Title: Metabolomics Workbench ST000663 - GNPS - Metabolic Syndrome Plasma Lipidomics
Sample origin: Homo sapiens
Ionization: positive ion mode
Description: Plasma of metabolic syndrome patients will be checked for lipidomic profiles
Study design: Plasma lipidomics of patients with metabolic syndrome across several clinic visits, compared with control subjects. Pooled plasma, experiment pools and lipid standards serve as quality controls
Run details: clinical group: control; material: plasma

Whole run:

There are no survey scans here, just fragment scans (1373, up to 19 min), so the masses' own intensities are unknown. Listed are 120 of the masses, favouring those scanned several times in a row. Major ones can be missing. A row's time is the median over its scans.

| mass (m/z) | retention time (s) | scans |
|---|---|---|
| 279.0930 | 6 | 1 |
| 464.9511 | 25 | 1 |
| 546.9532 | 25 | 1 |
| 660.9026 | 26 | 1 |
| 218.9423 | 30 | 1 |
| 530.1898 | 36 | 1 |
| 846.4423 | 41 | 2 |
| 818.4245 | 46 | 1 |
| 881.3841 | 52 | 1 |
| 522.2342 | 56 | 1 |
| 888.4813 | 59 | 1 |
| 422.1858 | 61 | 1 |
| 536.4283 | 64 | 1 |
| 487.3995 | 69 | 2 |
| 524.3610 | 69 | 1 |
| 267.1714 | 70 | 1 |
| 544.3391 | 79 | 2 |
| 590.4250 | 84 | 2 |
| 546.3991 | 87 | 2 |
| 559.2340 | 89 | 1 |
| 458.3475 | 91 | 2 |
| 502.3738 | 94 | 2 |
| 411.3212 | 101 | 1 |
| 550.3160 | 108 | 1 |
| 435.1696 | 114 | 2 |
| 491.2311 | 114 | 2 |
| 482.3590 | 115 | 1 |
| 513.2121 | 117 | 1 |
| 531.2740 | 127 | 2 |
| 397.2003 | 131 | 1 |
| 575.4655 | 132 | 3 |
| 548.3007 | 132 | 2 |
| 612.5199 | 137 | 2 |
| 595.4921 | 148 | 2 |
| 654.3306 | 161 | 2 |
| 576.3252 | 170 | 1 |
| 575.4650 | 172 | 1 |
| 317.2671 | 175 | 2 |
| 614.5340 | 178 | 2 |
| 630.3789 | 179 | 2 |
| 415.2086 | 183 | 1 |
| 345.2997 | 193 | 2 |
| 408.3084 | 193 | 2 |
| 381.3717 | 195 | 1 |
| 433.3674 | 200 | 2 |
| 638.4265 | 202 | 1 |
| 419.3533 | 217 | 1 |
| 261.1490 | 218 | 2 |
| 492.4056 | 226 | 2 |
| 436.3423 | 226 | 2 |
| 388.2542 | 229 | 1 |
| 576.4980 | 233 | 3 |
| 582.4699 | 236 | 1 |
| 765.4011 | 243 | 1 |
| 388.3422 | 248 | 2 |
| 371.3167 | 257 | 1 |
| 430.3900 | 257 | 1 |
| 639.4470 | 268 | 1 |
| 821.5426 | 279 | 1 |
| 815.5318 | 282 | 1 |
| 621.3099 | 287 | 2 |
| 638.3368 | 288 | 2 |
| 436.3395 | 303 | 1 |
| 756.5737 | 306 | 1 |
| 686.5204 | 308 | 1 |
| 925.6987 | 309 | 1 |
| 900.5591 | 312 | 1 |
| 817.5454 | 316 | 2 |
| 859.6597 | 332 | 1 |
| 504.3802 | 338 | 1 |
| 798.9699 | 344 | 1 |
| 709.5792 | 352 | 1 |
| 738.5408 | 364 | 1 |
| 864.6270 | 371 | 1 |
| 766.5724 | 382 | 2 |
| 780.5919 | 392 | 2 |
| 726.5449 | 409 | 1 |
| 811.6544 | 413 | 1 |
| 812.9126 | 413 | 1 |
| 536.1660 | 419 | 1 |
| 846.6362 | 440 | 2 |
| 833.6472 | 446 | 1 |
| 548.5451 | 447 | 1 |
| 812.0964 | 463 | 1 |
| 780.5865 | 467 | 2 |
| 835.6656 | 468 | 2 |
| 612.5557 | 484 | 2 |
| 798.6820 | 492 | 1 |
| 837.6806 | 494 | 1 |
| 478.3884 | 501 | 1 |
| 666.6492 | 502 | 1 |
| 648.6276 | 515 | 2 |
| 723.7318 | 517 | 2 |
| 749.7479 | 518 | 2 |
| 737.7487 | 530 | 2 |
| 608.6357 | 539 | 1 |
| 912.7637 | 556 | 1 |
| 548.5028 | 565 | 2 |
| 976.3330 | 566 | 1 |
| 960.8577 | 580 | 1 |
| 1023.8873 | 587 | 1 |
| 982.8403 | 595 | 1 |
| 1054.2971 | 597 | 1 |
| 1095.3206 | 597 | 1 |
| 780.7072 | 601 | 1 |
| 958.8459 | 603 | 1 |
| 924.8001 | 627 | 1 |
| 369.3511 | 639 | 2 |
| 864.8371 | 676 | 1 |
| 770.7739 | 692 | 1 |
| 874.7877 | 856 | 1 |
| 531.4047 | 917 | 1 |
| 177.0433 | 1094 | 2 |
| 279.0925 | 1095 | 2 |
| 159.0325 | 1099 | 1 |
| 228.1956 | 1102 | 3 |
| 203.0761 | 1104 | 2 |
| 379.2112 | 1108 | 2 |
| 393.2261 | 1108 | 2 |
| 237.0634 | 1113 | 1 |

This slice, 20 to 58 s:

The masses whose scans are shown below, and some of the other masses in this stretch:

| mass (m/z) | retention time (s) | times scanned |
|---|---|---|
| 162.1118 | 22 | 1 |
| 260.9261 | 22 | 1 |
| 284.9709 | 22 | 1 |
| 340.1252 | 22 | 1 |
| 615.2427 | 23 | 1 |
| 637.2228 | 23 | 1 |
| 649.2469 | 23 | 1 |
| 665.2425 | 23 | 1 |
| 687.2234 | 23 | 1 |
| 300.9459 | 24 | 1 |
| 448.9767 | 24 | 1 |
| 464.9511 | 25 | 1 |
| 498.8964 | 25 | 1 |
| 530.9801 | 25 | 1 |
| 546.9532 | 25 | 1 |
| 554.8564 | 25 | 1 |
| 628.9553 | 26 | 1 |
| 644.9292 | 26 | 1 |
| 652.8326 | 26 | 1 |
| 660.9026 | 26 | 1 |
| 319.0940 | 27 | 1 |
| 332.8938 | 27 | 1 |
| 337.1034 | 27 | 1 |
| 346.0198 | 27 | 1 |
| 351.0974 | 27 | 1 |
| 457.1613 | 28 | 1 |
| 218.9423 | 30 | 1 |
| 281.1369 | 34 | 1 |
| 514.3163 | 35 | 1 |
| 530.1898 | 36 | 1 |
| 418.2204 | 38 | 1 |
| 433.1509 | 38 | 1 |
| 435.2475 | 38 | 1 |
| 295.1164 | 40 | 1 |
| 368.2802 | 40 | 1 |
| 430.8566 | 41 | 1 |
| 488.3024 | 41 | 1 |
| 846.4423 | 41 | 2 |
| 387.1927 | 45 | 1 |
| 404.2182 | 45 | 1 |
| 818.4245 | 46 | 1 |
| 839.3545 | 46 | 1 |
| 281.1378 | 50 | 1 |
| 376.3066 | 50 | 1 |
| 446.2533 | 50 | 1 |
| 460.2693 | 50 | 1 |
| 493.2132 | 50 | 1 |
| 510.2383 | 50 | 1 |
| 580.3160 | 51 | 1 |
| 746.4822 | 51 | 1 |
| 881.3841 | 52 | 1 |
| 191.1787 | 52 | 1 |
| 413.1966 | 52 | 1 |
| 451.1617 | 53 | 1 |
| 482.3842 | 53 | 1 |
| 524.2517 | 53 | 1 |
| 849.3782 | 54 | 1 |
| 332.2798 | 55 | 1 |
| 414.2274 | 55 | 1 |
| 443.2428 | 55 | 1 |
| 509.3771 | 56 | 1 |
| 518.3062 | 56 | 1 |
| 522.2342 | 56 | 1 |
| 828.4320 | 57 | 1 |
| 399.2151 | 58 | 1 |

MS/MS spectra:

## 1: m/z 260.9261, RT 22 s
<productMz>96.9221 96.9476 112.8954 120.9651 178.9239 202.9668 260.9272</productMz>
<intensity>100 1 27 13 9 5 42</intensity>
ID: Reads as inorganic or metal-containing ion.

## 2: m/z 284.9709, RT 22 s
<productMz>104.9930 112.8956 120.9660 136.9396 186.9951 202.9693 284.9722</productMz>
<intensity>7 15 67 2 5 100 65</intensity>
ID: Reads as inorganic or metal-containing ion.

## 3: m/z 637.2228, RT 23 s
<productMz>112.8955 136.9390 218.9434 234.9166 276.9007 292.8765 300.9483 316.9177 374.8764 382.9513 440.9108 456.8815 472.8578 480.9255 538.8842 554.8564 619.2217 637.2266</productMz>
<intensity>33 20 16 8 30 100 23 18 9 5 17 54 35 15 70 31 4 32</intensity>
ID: Best ion formula, uncertain: C33H34N4NaO8+. This ion alone may not settle the call. Some main peaks are unassigned, so the spectrum may be mixed.

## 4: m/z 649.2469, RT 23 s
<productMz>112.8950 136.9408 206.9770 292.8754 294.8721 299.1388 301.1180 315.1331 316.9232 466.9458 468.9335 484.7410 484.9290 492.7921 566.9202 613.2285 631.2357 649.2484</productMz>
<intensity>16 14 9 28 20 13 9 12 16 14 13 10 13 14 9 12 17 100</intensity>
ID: Neutral losses: H2O to 631.2357, 2 H2O to 613.2285.

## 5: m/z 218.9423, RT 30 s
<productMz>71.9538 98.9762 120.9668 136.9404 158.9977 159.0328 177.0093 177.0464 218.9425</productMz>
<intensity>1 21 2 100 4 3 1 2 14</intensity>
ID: Reads as inorganic or metal-containing ion.

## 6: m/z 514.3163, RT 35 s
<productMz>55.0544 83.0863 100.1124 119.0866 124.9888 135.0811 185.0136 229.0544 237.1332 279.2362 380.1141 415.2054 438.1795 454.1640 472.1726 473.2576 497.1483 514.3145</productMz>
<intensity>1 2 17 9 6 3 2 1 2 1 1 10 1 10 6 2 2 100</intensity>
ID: Low-mass fragments fit 135.0811 C9H11O+, 119.0866 C9H11+, 100.1124 C6H14N+, 83.0863 C6H11+, 55.0544 C4H7+.

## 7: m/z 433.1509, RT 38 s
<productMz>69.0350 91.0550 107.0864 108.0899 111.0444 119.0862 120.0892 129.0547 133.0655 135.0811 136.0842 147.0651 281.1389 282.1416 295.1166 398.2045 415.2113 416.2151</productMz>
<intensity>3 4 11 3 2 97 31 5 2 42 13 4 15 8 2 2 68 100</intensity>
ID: Low-mass fragments fit 135.0811 C9H11O+, 119.0862 C9H11+, 107.0864 C8H11+.

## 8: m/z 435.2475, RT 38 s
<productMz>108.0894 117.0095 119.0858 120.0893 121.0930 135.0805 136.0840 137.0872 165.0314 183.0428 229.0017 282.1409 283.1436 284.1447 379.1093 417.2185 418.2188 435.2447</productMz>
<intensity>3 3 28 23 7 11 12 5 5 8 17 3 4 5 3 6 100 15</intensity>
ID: Ranked ion formulas (unconfirmed): C18H35N4O8+ 0.13. Low-mass fragments fit 119.0858 C9H11+.

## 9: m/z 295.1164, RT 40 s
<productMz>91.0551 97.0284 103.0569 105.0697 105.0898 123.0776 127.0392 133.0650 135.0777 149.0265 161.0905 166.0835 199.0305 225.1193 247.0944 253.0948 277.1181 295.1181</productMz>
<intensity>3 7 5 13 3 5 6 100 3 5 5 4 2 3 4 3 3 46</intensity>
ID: Ion formula C15H19O6+; adduct and structure open. A better scan would help confirm this.
Peaks:
- 295.1181 C15H19O6+ (precursor)
- 133.0650 C9H9O+
- 127.0392 C6H7O3+
- 105.0697 C8H9+
- 97.0284 C5H5O2+

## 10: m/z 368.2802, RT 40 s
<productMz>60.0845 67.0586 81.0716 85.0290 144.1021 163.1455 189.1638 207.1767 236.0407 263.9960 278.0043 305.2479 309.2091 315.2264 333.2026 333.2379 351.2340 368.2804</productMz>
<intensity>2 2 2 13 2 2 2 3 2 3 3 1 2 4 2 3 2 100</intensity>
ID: Level 3: CAR 14:2 | C21H37NO4 | [M+H]+. Double-bond position and branching are not determined.
Peaks:
- 368.2804 C21H38NO4+ (precursor)
- 305.2479 C20H33O2+
- 189.1638 C14H21+
- 144.1021 C7H14NO2+
- 85.0290 C4H5O2+

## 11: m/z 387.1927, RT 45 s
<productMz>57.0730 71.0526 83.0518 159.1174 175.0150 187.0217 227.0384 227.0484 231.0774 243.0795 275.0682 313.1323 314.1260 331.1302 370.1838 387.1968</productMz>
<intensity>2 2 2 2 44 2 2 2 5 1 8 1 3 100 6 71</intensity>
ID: Ranked ion formulas (unconfirmed): C21H27N2O5+ 0.12. Neutral losses: C4H8 to 331.1302.

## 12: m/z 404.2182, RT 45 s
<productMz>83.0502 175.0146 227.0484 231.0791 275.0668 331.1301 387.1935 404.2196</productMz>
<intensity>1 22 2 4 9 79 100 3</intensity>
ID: Reads as metal adduct ion.

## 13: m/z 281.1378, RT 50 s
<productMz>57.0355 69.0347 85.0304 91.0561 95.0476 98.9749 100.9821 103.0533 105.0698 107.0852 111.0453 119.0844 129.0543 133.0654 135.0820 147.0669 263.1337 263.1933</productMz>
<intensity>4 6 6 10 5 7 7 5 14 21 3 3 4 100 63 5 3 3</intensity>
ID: Low-mass fragments fit 107.0852 C8H11+, 105.0698 C8H9+.

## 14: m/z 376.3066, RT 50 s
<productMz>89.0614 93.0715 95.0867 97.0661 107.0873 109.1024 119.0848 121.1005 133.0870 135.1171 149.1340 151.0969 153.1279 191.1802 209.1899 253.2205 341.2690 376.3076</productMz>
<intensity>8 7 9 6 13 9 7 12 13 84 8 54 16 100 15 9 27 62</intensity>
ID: Ion C20H42NO5+, likely [M+NH4]+ of C20H38O5; structure open.
Peaks:
- 376.3076 C20H42NO5+ (precursor)
- 341.2690 C20H37O4+
- 191.1802 C14H23+
- 153.1279 C10H17O+
- 151.0969 C6H15O4+
- 135.1171 C10H15+
- 121.1005 C9H13+
- 119.0848 C9H11+
- 109.1024 C8H13+
- 95.0867 C7H11+

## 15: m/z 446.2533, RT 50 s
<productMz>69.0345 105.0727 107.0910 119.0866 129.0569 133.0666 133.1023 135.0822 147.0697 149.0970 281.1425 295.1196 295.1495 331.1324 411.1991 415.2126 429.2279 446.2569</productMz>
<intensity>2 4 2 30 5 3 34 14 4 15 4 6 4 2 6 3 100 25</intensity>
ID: Ion C25H36NO6+, likely [M+NH4]+ of C25H32O6; structure open. A better scan would help confirm this.
Peaks:
- 446.2569 C25H36NO6+ (precursor)
- 429.2279 C25H33O6+
- 295.1196 C15H19O6+
- 149.0970 C10H13O+
- 133.1023 C10H13+
- 119.0866 C9H11+
Possible structures for C25H32O6 [M+NH4]+ (probability):
- 0.11 Cc1ccc(C2OC(C(O)CO)C3OC(c4ccc(C)c(C)c4)OC(C)C3O2)cc1C
- 0.07 Cc1ccc(C2OC3COC(c4ccc(C(C)C)cc4)OC3C(C(O)CO)O2)cc1C
- 0.04 Cc1ccc(C2OCC3OC(c4ccc(C(C)C)cc4)OC(C(O)CO)C3O2)cc1C
- 0.78 none of these

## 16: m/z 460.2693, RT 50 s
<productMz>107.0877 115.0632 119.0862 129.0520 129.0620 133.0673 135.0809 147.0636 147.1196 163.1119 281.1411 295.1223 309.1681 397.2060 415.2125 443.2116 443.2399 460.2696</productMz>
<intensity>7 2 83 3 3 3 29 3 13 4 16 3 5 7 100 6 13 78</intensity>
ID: Best ion formula, uncertain: C26H38NO6+.
Peaks:
- 460.2696 C26H38NO6+ (precursor)
- 415.2125 C24H31O6+
- 309.1681 C17H25O5+
- 281.1411 C18H19NO2+•
- 135.0809 C9H11O+
- 119.0862 C9H11+

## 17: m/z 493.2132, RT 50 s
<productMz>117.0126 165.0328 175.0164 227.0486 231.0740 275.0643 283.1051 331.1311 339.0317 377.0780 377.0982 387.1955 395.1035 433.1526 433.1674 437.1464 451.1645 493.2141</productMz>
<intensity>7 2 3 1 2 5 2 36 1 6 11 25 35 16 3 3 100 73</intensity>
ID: Best ion formula, uncertain: C22H39O8P2+. This ion alone may not settle the call.
Peaks:
- 493.2141 C22H39O8P2+ (precursor)
- 451.1645 C19H33O8P2+
- 433.1526 C19H31O7P2+
- 395.1035 C15H25O8P2+

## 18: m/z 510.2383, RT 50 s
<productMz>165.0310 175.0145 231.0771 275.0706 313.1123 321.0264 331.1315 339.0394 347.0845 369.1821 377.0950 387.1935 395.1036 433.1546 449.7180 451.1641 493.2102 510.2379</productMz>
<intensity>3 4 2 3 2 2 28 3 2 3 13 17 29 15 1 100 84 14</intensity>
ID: Ion C22H42NO8P2+, likely [M+NH4]+ of C22H38O8P2; structure open.
Peaks:
- 510.2379 C22H42NO8P2+ (precursor)
- 493.2102 C22H39O8P2+
- 451.1641 C19H33O8P2+
- 433.1546 C19H31O7P2+
- 395.1036 C15H25O8P2+

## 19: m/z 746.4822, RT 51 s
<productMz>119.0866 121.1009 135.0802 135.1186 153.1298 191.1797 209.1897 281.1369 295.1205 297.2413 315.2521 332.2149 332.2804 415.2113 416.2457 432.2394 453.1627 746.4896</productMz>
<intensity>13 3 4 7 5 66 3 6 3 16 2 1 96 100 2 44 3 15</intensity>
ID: Ranked ion formulas (unconfirmed): C42H68NO10+ 0.19. Low-mass fragments fit 119.0866 C9H11+.

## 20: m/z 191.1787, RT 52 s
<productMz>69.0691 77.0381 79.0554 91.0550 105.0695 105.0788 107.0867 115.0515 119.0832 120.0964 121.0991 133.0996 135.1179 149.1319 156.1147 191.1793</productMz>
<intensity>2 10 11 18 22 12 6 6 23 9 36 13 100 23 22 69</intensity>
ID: Ion formula C14H23+; adduct and structure open.
Peaks:
- 191.1793 C14H23+ (precursor)
- 149.1319 C11H17+
- 135.1179 C10H15+
- 107.0867 C8H11+
- 105.0695 C8H9+
- 91.0550 C7H7+
- 79.0554 C6H7+
- 77.0381 C6H5+

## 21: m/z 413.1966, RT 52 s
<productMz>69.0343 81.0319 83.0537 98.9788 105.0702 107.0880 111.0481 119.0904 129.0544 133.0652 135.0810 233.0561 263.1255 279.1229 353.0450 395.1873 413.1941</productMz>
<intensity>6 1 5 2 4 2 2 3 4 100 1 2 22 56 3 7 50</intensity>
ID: Ion C24H29O6+, likely [M+H]+ of C24H28O6; structure open.
Peaks:
- 413.1941 C24H29O6+ (precursor)
- 395.1873 C24H27O5+
- 279.1229 C15H19O5+
- 133.0652 C9H9O+
- 129.0544 C6H9O3+
- 105.0702 C8H9+
- 69.0343 C4H5O+

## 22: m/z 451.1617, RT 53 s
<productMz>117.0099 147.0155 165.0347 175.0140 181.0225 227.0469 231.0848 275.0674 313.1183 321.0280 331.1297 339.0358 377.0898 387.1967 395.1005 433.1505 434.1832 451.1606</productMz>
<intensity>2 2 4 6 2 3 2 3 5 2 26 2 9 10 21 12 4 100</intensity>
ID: Ranked ion formulas (unconfirmed): C23H23N4O6+ 0.51. If right, neutral C23H22N4O6, [M+H]+. Assuming C23H23N4O6+: fragments: 433.1505 C23H21N4O5+, 395.1005 C19H15N4O6+, 377.0898 C19H13N4O5+, 331.1297 C17H19N2O5+, 313.1183 C17H17N2O4+, 275.0674 C13H11N2O5+, 227.0469 C12H7N2O3+. Neutral losses: H2O to 433.1505, C4H8 to 395.1005.

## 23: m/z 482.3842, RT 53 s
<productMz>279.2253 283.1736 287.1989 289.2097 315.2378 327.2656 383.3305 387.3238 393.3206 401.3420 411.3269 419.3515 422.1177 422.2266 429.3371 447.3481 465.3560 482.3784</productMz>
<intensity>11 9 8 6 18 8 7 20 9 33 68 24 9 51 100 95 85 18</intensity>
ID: Ion C28H52NO5+, likely [M+NH4]+ of C28H48O5; structure open.
Peaks:
- 465.3560 C28H49O5+
- 447.3481 C28H47O4+
- 429.3371 C28H45O3+
- 419.3515 C27H47O3+
- 411.3269 C28H43O2+
- 401.3420 C27H45O2+
- 387.3238 C26H43O2+
- 383.3305 C27H43O+

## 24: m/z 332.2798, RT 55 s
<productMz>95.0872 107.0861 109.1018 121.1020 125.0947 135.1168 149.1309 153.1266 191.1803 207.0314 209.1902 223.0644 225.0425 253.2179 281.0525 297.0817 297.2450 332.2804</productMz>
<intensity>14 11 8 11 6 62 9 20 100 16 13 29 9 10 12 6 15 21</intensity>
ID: Ion formula C18H38NO4+; adduct and structure open. A better scan would help confirm this. Some main peaks are unassigned, so the spectrum may be mixed.

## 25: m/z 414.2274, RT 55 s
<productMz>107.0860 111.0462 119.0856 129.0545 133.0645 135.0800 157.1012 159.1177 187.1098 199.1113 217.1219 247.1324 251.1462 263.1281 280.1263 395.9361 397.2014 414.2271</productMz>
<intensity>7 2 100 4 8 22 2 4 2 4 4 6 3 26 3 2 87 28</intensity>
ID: Ion formula C24H32NO5+; adduct and structure open.
Peaks:
- 414.2271 C24H32NO5+ (precursor)
- 397.2014 C24H29O5+
- 263.1281 C15H19O4+
- 247.1324 C15H19O3+
- 217.1219 C14H17O2+
- 135.0800 C9H11O+
- 133.0645 C9H9O+
- 129.0545 C6H9O3+
- 119.0856 C9H11+
- 107.0860 C8H11+

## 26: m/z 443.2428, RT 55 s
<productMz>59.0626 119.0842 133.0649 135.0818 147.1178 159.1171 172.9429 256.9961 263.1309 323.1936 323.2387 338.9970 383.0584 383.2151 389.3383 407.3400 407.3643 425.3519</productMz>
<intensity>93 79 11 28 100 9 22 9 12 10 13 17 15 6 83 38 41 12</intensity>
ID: Low-mass fragments fit 159.1171 C12H15+, 147.1178 C11H15+.

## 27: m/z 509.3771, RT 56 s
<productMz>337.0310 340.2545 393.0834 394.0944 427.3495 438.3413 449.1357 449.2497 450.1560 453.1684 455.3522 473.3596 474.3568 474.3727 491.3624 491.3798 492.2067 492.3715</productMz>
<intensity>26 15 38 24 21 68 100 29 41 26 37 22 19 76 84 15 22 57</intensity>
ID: No annotation.

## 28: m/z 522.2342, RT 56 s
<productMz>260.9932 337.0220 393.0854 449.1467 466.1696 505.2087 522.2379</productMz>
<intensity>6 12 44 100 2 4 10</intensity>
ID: Ranked ion formulas (unconfirmed): C23H40NO10S+ 0.13.

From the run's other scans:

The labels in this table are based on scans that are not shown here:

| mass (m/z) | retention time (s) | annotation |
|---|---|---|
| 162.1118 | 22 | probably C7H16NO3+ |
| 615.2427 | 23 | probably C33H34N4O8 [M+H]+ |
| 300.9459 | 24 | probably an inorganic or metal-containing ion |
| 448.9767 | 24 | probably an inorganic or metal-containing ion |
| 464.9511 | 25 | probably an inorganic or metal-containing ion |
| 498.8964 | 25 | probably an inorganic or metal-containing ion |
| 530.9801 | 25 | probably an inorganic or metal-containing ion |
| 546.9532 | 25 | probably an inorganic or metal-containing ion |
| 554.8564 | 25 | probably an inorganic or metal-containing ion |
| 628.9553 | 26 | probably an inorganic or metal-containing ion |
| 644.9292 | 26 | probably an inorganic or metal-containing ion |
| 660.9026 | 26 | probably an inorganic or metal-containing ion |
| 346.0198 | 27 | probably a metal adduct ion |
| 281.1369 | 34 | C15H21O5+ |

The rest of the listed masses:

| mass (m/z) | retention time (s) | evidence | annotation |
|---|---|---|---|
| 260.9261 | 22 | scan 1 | probably an inorganic or metal-containing ion |
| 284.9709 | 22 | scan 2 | probably an inorganic or metal-containing ion |
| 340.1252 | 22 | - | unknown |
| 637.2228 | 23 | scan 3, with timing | probably [M+Na]+ of the molecule that gives 615.2427 (C33H34N4O8) |
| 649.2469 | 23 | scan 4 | unknown |
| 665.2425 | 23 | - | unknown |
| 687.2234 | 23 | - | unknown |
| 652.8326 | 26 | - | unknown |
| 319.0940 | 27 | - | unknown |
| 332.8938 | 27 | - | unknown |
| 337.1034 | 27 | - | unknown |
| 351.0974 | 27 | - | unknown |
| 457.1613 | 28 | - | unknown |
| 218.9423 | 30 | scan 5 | probably an inorganic or metal-containing ion |
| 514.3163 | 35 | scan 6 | unknown |
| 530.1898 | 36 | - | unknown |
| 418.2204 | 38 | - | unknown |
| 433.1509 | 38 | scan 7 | unknown |
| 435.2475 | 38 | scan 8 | unknown |
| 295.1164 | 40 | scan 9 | probably C15H19O6+ |
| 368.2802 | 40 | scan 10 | CAR 14:2, C21H37NO4 [M+H]+ |
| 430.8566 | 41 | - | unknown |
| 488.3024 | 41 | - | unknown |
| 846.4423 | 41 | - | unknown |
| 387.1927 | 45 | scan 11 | unknown |
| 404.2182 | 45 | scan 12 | probably a metal adduct ion |
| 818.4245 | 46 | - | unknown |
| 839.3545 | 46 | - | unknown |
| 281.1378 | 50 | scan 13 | unknown |
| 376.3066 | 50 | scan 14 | probably C20H38O5 [M+NH4]+ |
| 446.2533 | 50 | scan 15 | probably C25H32O6 [M+NH4]+ |
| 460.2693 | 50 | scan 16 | tentatively C26H38NO6+ |
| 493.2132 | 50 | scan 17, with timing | probably [M+H]+ of the molecule that gives 510.2383 (C22H38O8P2) |
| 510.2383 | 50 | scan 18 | probably C22H38O8P2 [M+NH4]+ |
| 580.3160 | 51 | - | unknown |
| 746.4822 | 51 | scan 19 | unknown |
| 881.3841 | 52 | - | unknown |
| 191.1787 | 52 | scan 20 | C14H23+ |
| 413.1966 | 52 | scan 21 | probably C24H28O6 [M+H]+ |
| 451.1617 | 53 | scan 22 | unknown |
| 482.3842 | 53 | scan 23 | probably C28H48O5 [M+NH4]+ |
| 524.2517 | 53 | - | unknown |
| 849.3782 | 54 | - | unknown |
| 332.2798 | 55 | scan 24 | probably C18H38NO4+ (the spectrum may be mixed) |
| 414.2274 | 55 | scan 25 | C24H32NO5+ |
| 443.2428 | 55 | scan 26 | unknown |
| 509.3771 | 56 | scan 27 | unknown |
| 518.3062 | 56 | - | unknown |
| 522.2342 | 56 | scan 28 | unknown |
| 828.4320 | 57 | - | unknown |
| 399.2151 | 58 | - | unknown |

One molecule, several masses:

- At 23 s, 2 masses probably come from one molecule, C33H34N4O8: 615.2427 [M+H]+ and 637.2228 [M+Na]+.
- At 50 s, 2 masses probably come from one molecule, C22H38O8P2: 510.2383 [M+NH4]+ and 493.2132 [M+H]+.